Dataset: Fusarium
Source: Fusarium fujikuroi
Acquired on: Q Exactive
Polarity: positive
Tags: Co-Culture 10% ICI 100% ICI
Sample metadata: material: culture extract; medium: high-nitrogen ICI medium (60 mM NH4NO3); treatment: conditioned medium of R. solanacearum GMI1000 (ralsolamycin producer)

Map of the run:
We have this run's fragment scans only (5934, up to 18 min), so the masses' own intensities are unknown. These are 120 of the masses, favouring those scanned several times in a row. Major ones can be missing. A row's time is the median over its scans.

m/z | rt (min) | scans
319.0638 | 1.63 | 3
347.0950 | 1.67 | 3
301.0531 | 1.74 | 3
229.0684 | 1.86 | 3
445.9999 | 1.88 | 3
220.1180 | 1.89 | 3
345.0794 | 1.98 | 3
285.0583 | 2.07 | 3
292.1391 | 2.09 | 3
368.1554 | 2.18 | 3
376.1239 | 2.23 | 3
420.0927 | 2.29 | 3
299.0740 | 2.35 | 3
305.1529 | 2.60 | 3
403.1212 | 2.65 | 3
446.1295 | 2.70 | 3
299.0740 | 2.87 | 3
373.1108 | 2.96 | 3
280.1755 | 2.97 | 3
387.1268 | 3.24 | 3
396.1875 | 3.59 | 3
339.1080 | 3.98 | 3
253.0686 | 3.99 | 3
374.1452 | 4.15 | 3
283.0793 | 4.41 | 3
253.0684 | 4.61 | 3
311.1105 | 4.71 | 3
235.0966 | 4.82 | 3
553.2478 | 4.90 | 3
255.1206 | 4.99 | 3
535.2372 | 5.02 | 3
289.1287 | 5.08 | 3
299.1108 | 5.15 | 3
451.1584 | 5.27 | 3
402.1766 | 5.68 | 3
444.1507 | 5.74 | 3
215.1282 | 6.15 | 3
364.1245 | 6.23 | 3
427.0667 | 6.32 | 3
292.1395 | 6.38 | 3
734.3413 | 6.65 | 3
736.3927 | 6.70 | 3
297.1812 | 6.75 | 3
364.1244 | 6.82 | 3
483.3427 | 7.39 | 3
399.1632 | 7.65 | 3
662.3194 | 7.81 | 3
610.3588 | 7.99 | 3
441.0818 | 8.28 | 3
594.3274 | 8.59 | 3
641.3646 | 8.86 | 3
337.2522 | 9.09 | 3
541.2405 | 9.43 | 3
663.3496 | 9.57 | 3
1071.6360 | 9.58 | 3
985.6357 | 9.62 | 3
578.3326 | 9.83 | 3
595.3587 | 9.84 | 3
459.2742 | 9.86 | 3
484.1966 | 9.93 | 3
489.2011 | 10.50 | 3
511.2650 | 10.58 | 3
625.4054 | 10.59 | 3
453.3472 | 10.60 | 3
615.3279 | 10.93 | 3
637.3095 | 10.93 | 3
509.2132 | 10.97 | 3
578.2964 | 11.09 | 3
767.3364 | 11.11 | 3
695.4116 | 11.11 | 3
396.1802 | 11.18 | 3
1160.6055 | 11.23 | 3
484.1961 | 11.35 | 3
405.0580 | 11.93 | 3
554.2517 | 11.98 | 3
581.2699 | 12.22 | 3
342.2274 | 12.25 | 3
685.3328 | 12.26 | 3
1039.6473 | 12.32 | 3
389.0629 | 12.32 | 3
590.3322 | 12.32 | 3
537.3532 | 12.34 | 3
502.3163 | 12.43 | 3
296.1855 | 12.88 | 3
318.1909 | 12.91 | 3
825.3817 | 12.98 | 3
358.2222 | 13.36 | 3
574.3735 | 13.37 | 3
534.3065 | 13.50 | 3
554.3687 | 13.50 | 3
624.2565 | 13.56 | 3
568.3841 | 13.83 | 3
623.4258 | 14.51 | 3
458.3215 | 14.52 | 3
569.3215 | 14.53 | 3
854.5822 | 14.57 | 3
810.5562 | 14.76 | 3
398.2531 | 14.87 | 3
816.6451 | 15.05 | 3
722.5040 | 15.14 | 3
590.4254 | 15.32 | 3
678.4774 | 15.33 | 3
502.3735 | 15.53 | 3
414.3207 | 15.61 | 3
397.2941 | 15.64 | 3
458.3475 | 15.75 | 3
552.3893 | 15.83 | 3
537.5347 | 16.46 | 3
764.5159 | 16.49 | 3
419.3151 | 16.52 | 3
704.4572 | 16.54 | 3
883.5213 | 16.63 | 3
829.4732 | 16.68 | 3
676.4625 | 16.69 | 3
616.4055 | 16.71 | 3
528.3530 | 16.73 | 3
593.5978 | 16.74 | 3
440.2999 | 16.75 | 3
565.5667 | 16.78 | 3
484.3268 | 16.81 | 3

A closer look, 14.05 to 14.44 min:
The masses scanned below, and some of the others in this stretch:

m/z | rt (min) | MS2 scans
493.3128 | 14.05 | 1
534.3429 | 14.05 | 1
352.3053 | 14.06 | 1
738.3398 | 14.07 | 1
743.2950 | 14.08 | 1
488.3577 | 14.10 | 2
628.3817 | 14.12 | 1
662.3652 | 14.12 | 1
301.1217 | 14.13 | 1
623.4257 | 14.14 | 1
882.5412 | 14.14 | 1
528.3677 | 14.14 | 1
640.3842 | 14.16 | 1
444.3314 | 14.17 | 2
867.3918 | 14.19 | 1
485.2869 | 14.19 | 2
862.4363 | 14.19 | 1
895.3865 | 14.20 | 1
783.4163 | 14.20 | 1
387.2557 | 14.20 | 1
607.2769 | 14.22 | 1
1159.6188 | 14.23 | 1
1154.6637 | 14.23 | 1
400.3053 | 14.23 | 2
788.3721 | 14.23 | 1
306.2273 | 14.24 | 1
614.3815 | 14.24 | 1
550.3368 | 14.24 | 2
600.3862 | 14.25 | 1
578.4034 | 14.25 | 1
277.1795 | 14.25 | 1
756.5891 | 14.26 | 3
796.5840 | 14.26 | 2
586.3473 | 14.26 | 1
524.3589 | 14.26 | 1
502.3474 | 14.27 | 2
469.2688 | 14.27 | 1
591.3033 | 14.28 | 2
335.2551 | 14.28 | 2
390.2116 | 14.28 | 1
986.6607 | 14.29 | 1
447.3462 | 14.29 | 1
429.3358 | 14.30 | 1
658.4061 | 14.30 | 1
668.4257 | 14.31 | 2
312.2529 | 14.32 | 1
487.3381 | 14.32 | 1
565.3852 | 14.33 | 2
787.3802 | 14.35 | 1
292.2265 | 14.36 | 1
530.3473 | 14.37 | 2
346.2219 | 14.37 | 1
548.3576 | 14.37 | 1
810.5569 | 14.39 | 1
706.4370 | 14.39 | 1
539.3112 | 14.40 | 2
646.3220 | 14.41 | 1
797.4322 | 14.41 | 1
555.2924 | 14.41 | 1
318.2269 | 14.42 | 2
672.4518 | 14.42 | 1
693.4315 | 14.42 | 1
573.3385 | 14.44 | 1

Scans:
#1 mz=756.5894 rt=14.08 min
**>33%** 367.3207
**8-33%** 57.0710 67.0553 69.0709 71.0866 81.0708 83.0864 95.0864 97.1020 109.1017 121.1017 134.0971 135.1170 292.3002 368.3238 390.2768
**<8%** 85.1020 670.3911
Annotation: Ion C43H83NO7P+, likely [M+H]+ of C43H82NO7P; structure open. Estimated probability 0.98. Class: Glycerophospholipids.
Peak assignments:
- 390.2768 C20H41NO4P+
- 367.3207 C23H43O3+
- 292.3002 C20H38N+
- 135.1170 C10H15+
- 134.0971 C9H12N+
- 121.1017 C9H13+
- 109.1017 C8H13+
- 97.1020 C7H13+
- 95.0864 C7H11+
- 85.1020 C6H13+
- 83.0864 C6H11+
- 81.0708 C6H9+
- 71.0866 C5H11+
- 69.0709 C5H9+
- 67.0553 C5H7+
- 57.0710 C4H9+

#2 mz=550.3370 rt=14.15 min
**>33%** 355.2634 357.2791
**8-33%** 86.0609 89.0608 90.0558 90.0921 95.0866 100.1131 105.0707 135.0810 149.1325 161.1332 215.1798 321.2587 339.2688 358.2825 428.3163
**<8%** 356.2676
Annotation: Ion formula probably C30H48NO8+. Estimated probability 0.88.
Peak assignments:
- 428.3163 C27H42NO3+
- 357.2791 C24H37O2+
- 355.2634 C24H35O2+
- 339.2688 C24H35O+
- 321.2587 C24H33+
- 215.1798 C16H23+
- 161.1332 C12H17+
- 149.1325 C11H17+
- 135.0810 C9H11O+
- 105.0707 C8H9+
- 100.1131 C6H14N+
- 95.0866 C7H11+
- 90.0921 C4H12NO+
- 90.0558 C3H8NO2+
- 86.0609 C4H8NO+

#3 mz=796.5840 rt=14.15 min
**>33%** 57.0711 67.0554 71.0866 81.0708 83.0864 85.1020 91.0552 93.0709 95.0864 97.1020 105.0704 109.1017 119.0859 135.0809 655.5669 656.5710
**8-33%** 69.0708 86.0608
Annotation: phosphatidylethanolamine; PE 40:4; C45H82NO8P; [M+H]+.
Peak assignments:
- 655.5669 C43H75O4+
- 135.0809 C9H11O+
- 119.0859 C9H11+
- 109.1017 C8H13+
- 105.0704 C8H9+
- 97.1020 C7H13+
- 95.0864 C7H11+
- 93.0709 C7H9+
- 91.0552 C7H7+
- 86.0608 C4H8NO+
- 85.1020 C6H13+
- 83.0864 C6H11+
- 81.0708 C6H9+
- 71.0866 C5H11+
- 69.0708 C5H9+
- 67.0554 C5H7+

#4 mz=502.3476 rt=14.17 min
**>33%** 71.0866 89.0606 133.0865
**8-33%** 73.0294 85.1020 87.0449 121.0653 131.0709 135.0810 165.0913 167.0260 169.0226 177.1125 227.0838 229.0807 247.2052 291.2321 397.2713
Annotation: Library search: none. Formula: undetermined. By mass alone: 135.0810 C9H11O+, 133.0865 C6H13O3+, 131.0709 C6H11O3+, 121.0653 C8H9O+, 89.0606 C4H9O2+, 87.0449 C4H7O2+, 85.1020 C6H13+. Often a marker: 133.0865 (polyethylene glycol unit), 89.0606 (polyethylene glycol unit); isomers are possible.

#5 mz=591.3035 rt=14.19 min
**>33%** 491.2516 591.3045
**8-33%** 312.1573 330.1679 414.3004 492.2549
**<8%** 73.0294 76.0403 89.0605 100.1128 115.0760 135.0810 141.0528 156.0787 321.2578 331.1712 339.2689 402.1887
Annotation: Ion C32H44N2NaO7+, likely [M+Na]+ of C32H44N2O7; structure open. Estimated probability 0.88.
Peak assignments:
- 591.3045 C32H44N2NaO7+ (precursor)
- 491.2516 C27H36N2NaO5+
- 402.1887 C20H29NNaO6+
- 339.2689 C24H35O+
- 330.1679 C17H25NNaO4+
- 312.1573 C17H23NNaO3+
- 156.0787 C9H11NNa+
- 141.0528 C5H10NaO3+
- 135.0810 C9H11O+
- 115.0760 C6H11O2+
- 100.1128 C6H14N+
- 76.0403 C2H6NO2+
- 73.0294 C3H5O2+

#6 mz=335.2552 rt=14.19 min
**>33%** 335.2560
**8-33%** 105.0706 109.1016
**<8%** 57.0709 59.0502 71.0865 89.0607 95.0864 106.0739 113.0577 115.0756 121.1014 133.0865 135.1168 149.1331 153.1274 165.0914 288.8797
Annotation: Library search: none. Formula candidates: C19H36NaO3+, score 0.13. By mass alone: 133.0865 C6H13O3+, 121.1014 C9H13+, 115.0756 C6H11O2+, 109.1016 C8H13+, 105.0706 C8H9+, 95.0864 C7H11+, 89.0607 C4H9O2+. Often a marker: 89.0607 (polyethylene glycol unit); isomers are possible.

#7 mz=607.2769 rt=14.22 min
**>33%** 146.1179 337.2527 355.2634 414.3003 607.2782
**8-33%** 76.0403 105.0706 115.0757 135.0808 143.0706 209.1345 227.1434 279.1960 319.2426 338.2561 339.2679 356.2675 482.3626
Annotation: Comes out with scan 5, and together they fit one molecule, C32H44N2O7, as [M+Na]+ there and [M+K]+ here. Going by this scan only: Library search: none. Formula: undetermined. By mass alone: 146.1179 C7H16NO2+, 135.0808 C9H11O+, 115.0757 C6H11O2+, 105.0706 C8H9+.

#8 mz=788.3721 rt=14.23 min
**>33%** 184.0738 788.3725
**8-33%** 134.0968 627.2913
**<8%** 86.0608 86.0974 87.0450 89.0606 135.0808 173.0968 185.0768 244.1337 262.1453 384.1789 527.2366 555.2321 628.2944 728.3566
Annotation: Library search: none. Formula: undetermined. By mass alone: 135.0808 C9H11O+, 134.0968 C9H12N+, 89.0606 C4H9O2+, 86.0974 C5H12N+.

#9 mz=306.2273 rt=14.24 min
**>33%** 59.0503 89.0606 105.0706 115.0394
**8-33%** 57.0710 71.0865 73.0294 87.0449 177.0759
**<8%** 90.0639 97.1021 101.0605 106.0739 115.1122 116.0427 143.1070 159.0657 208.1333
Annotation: Ion C15H32NO5+, likely [M+NH4]+ of C15H28O5; structure open. Estimated probability 0.92.
Peak assignments:
- 177.0759 C7H13O5+
- 115.1122 C7H15O+
- 115.0394 C5H7O3+
- 105.0706 C8H9+
- 89.0606 C4H9O2+
- 87.0449 C4H7O2+
- 73.0294 C3H5O2+
- 71.0865 C5H11+
- 59.0503 C3H7O+
- 57.0710 C4H9+

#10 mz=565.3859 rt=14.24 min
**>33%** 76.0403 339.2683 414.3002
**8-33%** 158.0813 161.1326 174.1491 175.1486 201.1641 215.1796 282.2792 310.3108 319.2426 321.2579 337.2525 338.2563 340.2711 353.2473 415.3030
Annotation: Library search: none. Formula: undetermined. By mass alone: 161.1326 C12H17+, 76.0403 C2H6NO2+.

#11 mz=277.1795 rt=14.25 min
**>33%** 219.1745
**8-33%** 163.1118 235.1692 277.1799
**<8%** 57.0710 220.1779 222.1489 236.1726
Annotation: The ion is C17H25O3+. Estimated probability 0.90.
Peak assignments:
- 277.1799 C17H25O3+ (precursor)
- 235.1692 C15H23O2+ loss of C2H2O
- 219.1745 C15H23O+ loss of C2H2O2
- 163.1118 C11H15O+

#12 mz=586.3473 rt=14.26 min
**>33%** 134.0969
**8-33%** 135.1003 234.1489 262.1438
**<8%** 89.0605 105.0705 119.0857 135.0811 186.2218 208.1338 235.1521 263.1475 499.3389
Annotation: Elutes with scan 5, and the two masses fit one molecule, C32H44N2O7, as [M+Na]+ there and [M+NH4]+ here. The ion is then C32H48N3O7+.
Peak assignments:
- 262.1438 C15H20NO3+
- 234.1489 C14H20NO2+
- 134.0969 C9H12N+
- 105.0705 C8H9+

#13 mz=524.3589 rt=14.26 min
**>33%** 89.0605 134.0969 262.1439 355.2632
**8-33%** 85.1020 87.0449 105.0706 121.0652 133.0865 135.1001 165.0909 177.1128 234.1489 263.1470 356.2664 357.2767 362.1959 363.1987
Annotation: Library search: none. Formula: undetermined. By mass alone: 134.0969 C9H12N+, 133.0865 C6H13O3+, 121.0652 C8H9O+, 105.0706 C8H9+, 89.0605 C4H9O2+, 87.0449 C4H7O2+, 85.1020 C6H13+. Often a marker: 133.0865 (polyethylene glycol unit), 89.0605 (polyethylene glycol unit); isomers are possible.

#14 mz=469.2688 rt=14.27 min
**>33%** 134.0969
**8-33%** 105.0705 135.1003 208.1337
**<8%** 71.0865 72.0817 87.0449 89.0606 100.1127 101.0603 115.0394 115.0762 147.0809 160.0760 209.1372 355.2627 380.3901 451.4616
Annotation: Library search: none. Formula: undetermined. By mass alone: 134.0969 C9H12N+, 105.0705 C8H9+, 89.0606 C4H9O2+.

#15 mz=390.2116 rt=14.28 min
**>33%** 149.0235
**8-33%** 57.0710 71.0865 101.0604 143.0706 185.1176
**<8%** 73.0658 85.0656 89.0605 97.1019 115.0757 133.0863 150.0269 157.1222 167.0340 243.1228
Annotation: Ion C18H32NO8+, likely [M+NH4]+ of C18H28O8; structure open. Estimated probability 0.81.
Peak assignments:
- 185.1176 C10H17O3+
- 167.0340 C8H7O4+
- 149.0235 C8H5O3+
- 115.0757 C6H11O2+
- 101.0604 C5H9O2+
- 89.0605 C4H9O2+
- 71.0865 C5H11+
- 57.0710 C4H9+

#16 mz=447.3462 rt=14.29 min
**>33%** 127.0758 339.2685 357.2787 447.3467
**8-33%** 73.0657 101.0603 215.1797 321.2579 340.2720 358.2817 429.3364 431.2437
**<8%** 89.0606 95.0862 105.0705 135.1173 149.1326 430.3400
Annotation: The ion is C28H47O4+. Estimated probability 1.00.
Peak assignments:
- 447.3467 C28H47O4+ (precursor)
- 429.3364 C28H45O3+ loss of H2O
- 357.2787 C24H37O2+ loss of C4H10O2
- 215.1797 C16H23+
- 149.1326 C11H17+
- 135.1173 C10H15+
- 127.0758 C7H11O2+
- 105.0705 C8H9+
- 101.0603 C5H9O2+
- 95.0862 C7H11+
- 73.0657 C4H9O+

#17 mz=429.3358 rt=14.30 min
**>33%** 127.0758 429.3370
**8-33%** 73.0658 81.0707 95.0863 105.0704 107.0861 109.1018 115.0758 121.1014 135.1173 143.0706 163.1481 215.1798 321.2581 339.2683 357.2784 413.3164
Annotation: The ion is C28H45O3+. Estimated probability 1.00. Class: Steroids and steroid derivatives.
Peak assignments:
- 429.3370 C28H45O3+ (precursor)
- 357.2784 C24H37O2+ loss of C4H8O
- 339.2683 C24H35O+ loss of C4H10O2
- 215.1798 C16H23+
- 163.1481 C12H19+
- 135.1173 C10H15+
- 127.0758 C7H11O2+
- 121.1014 C9H13+
- 115.0758 C6H11O2+
- 109.1018 C8H13+
- 107.0861 C8H11+
- 105.0704 C8H9+
- 95.0863 C7H11+
- 81.0707 C6H9+
- 73.0658 C4H9O+

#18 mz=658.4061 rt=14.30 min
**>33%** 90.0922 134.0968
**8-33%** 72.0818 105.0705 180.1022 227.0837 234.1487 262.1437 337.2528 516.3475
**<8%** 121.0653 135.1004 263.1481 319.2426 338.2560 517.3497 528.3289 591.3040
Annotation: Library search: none. Formula candidates: C36H56N3O8+, score 0.15. By mass alone: 134.0968 C9H12N+, 121.0653 C8H9O+, 105.0705 C8H9+, 90.0922 C4H12NO+.

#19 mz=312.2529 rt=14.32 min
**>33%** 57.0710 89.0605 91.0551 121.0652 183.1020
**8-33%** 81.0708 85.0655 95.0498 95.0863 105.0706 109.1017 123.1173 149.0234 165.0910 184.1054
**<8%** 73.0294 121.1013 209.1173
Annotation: Tentatively NP-40, CC(C)(C)CC(C)(C)c1ccc(OCCOCCO)cc1 (C18H30O3, [M+NH4]+). Estimated probability 0.52.
Possible structures for C18H30O3 [M+NH4]+ (probability):
- NP-40, CC(C)(C)CC(C)(C)c1ccc(OCCOCCO)cc1: 52%
- 2-[2-[2-(2,4,4-trimethylpentan-2-yl)phenoxy]ethoxy]ethanol, CC(C)(C)CC(C)(C)c1ccccc1OCCOCCO: 4%
- other: 44%
Peak assignments:
- 183.1020 C10H15O3+
- 165.0910 C10H13O2+
- 123.1173 C9H15+
- 121.1013 C9H13+
- 121.0652 C8H9O+
- 109.1017 C8H13+
- 105.0706 C8H9+
- 95.0863 C7H11+
- 95.0498 C6H7O+
- 91.0551 C7H7+
- 85.0655 C5H9O+
- 81.0708 C6H9+
- 73.0294 C3H5O2+
- 57.0710 C4H9+

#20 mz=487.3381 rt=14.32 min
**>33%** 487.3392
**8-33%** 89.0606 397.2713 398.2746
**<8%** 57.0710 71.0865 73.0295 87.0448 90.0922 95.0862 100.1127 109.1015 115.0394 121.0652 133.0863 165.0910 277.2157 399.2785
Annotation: [M+Na]+ of C28H48O5; a weak lead is CCC(O)COC(=O)CCC(C)C1CCC2C3CCC4CC(O)CCC4(C)C3CC(O)C12C or something close to it. Estimated probability 0.68. Class: Steroids and steroid derivatives. This ion alone may not settle the call.
Peak assignments:
- 487.3392 C28H48NaO5+ (precursor)
- 397.2713 C24H38NaO3+ loss of C4H10O2
- 277.2157 C16H30NaO2+
- 165.0910 C10H13O2+
- 121.0652 C8H9O+
- 115.0394 C5H7O3+
- 109.1015 C8H13+
- 95.0862 C7H11+
- 87.0448 C4H7O2+
- 73.0295 C3H5O2+
- 71.0865 C5H11+
- 57.0710 C4H9+

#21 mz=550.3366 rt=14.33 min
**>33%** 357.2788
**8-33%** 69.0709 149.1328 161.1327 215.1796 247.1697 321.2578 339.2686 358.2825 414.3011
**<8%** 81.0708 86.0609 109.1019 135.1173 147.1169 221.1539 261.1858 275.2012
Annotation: Ion formula probably C30H48NO8+. Estimated probability 0.88.
Peak assignments:
- 414.3011 C26H40NO3+
- 357.2788 C24H37O2+
- 339.2686 C24H35O+
- 321.2578 C24H33+
- 275.2012 C18H27O2+
- 261.1858 C17H25O2+
- 247.1697 C16H23O2+
- 221.1539 C14H21O2+
- 215.1796 C16H23+
- 161.1327 C12H17+
- 149.1328 C11H17+
- 147.1169 C11H15+
- 135.1173 C10H15+
- 109.1019 C8H13+
- 86.0609 C4H8NO+
- 81.0708 C6H9+
- 69.0709 C5H9+

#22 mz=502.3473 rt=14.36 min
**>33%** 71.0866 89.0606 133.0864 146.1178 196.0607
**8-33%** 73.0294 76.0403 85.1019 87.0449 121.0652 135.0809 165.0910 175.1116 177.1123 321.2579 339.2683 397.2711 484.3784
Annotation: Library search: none. Formula: undetermined. By mass alone: 146.1178 C7H16NO2+, 135.0809 C9H11O+, 133.0864 C6H13O3+, 121.0652 C8H9O+, 89.0606 C4H9O2+, 87.0449 C4H7O2+, 85.1019 C6H13+, 76.0403 C2H6NO2+. Often a marker: 133.0864 (polyethylene glycol unit), 89.0606 (polyethylene glycol unit); isomers are possible.

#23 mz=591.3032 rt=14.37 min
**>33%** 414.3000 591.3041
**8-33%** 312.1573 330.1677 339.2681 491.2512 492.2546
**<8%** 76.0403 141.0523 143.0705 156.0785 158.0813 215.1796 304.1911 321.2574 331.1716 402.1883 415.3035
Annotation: Ion C32H44N2NaO7+, likely [M+Na]+ of C32H44N2O7; structure open. Estimated probability 0.85.
Peak assignments:
- 591.3041 C32H44N2NaO7+ (precursor)
- 491.2512 C27H36N2NaO5+
- 402.1883 C20H29NNaO6+
- 330.1677 C17H25NNaO4+
- 312.1573 C17H23NNaO3+
- 304.1911 C18H26NO3+
- 215.1796 C16H23+
- 158.0813 C7H12NO3+
- 156.0785 C9H11NNa+
- 141.0523 C5H10NaO3+
- 76.0403 C2H6NO2+

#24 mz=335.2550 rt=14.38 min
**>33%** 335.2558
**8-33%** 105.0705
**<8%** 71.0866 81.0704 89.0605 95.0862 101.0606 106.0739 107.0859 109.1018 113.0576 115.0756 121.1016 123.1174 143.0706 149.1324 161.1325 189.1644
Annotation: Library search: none. Formula candidates: C19H36NaO3+, score 0.10. By mass alone: 109.1018 C8H13+, 105.0705 C8H9+, 95.0862 C7H11+.

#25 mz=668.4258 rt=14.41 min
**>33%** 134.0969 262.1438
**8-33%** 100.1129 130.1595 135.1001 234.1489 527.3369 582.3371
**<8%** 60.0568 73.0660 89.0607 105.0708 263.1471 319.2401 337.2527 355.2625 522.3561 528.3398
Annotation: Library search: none. Formula: undetermined. By mass alone: 134.0969 C9H12N+, 130.1595 C8H20N+, 100.1129 C6H14N+, 89.0607 C4H9O2+.

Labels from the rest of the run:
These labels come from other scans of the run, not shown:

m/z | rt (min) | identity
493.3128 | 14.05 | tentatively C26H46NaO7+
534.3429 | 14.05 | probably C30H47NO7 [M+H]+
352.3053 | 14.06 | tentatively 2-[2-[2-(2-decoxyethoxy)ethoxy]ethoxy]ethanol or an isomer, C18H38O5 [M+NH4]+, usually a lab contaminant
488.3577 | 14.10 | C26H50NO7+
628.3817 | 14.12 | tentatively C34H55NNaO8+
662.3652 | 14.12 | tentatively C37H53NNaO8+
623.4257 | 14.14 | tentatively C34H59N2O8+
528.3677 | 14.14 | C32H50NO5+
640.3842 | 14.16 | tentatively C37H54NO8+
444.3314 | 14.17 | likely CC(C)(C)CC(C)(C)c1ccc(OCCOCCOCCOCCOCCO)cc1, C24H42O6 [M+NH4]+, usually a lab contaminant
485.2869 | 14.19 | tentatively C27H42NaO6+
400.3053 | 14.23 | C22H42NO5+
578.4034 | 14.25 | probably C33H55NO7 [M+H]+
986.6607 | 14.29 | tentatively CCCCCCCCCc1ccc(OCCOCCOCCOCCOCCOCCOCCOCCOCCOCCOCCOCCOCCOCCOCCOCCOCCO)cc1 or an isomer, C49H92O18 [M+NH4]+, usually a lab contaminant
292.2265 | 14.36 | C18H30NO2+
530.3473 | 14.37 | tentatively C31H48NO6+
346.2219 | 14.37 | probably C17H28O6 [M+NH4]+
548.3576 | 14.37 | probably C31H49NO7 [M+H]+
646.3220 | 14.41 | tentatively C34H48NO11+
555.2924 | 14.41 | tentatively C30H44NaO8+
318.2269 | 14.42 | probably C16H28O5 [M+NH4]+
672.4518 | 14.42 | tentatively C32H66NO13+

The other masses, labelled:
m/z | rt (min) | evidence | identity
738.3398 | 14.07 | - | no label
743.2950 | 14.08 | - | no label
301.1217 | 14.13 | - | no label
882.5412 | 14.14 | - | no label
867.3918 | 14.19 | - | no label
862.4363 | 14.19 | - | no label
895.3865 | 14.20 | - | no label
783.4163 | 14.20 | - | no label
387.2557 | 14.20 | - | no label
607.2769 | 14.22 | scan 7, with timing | probably [M+K]+ of the molecule that gives 586.3473 (C32H44N2O7)
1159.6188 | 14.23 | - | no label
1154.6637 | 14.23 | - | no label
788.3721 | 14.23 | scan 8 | no label
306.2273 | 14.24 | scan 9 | probably C15H28O5 [M+NH4]+
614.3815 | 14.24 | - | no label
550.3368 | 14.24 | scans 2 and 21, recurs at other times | tentatively C30H48NO8+ (perhaps background, or a peak's tail)
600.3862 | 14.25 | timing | probably [M+Na]+ of the molecule that gives 578.4034 (C33H55NO7)
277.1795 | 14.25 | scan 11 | C17H25O3+
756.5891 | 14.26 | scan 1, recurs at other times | probably C43H82NO7P [M+H]+ (perhaps background, or a peak's tail)
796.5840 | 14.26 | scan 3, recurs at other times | PE 40:4, C45H82NO8P [M+H]+ (perhaps background, or a peak's tail)
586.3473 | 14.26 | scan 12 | probably C32H44N2O7 [M+NH4]+
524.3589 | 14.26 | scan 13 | no label
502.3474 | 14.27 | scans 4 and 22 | no label
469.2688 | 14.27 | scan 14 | no label
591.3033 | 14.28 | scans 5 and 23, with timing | probably [M+Na]+ of the molecule that gives 586.3473 (C32H44N2O7)
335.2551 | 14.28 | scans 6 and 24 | no label
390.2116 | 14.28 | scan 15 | probably C18H28O8 [M+NH4]+
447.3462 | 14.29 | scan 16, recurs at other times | C28H47O4+ (perhaps background, or a peak's tail)
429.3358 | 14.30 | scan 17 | C28H45O3+
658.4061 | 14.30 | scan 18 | no label
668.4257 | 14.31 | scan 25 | no label
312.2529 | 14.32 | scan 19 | tentatively NP-40, C18H30O3 [M+NH4]+, usually a lab contaminant
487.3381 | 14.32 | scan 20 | tentatively CCC(O)COC(=O)CCC(C)C1CCC2C3CCC4CC(O)CCC4(C)C3CC(O)C12C or an isomer, C28H48O5 [M+Na]+
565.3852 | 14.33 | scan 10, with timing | probably [M+NH4]+ of the molecule that gives 548.3576 (C31H49NO7)
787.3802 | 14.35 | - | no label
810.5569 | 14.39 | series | likely a PEG-type polymer or detergent, one of a series 44.026 Da apart in neutral mass
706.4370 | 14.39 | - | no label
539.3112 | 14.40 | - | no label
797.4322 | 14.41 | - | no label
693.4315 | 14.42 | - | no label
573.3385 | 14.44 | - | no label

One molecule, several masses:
- At 14.25 min, 2 masses probably come from one molecule, C33H55NO7: 578.4034 [M+H]+ and 600.3862 [M+Na]+.
- At 14.26 min, 3 masses probably come from one molecule, C32H44N2O7: 586.3473 [M+NH4]+, 591.3033 [M+Na]+ and 607.2769 [M+K]+.
- At 14.37 min, 2 masses probably come from one molecule, C31H49NO7: 548.3576 [M+H]+ and 565.3852 [M+NH4]+.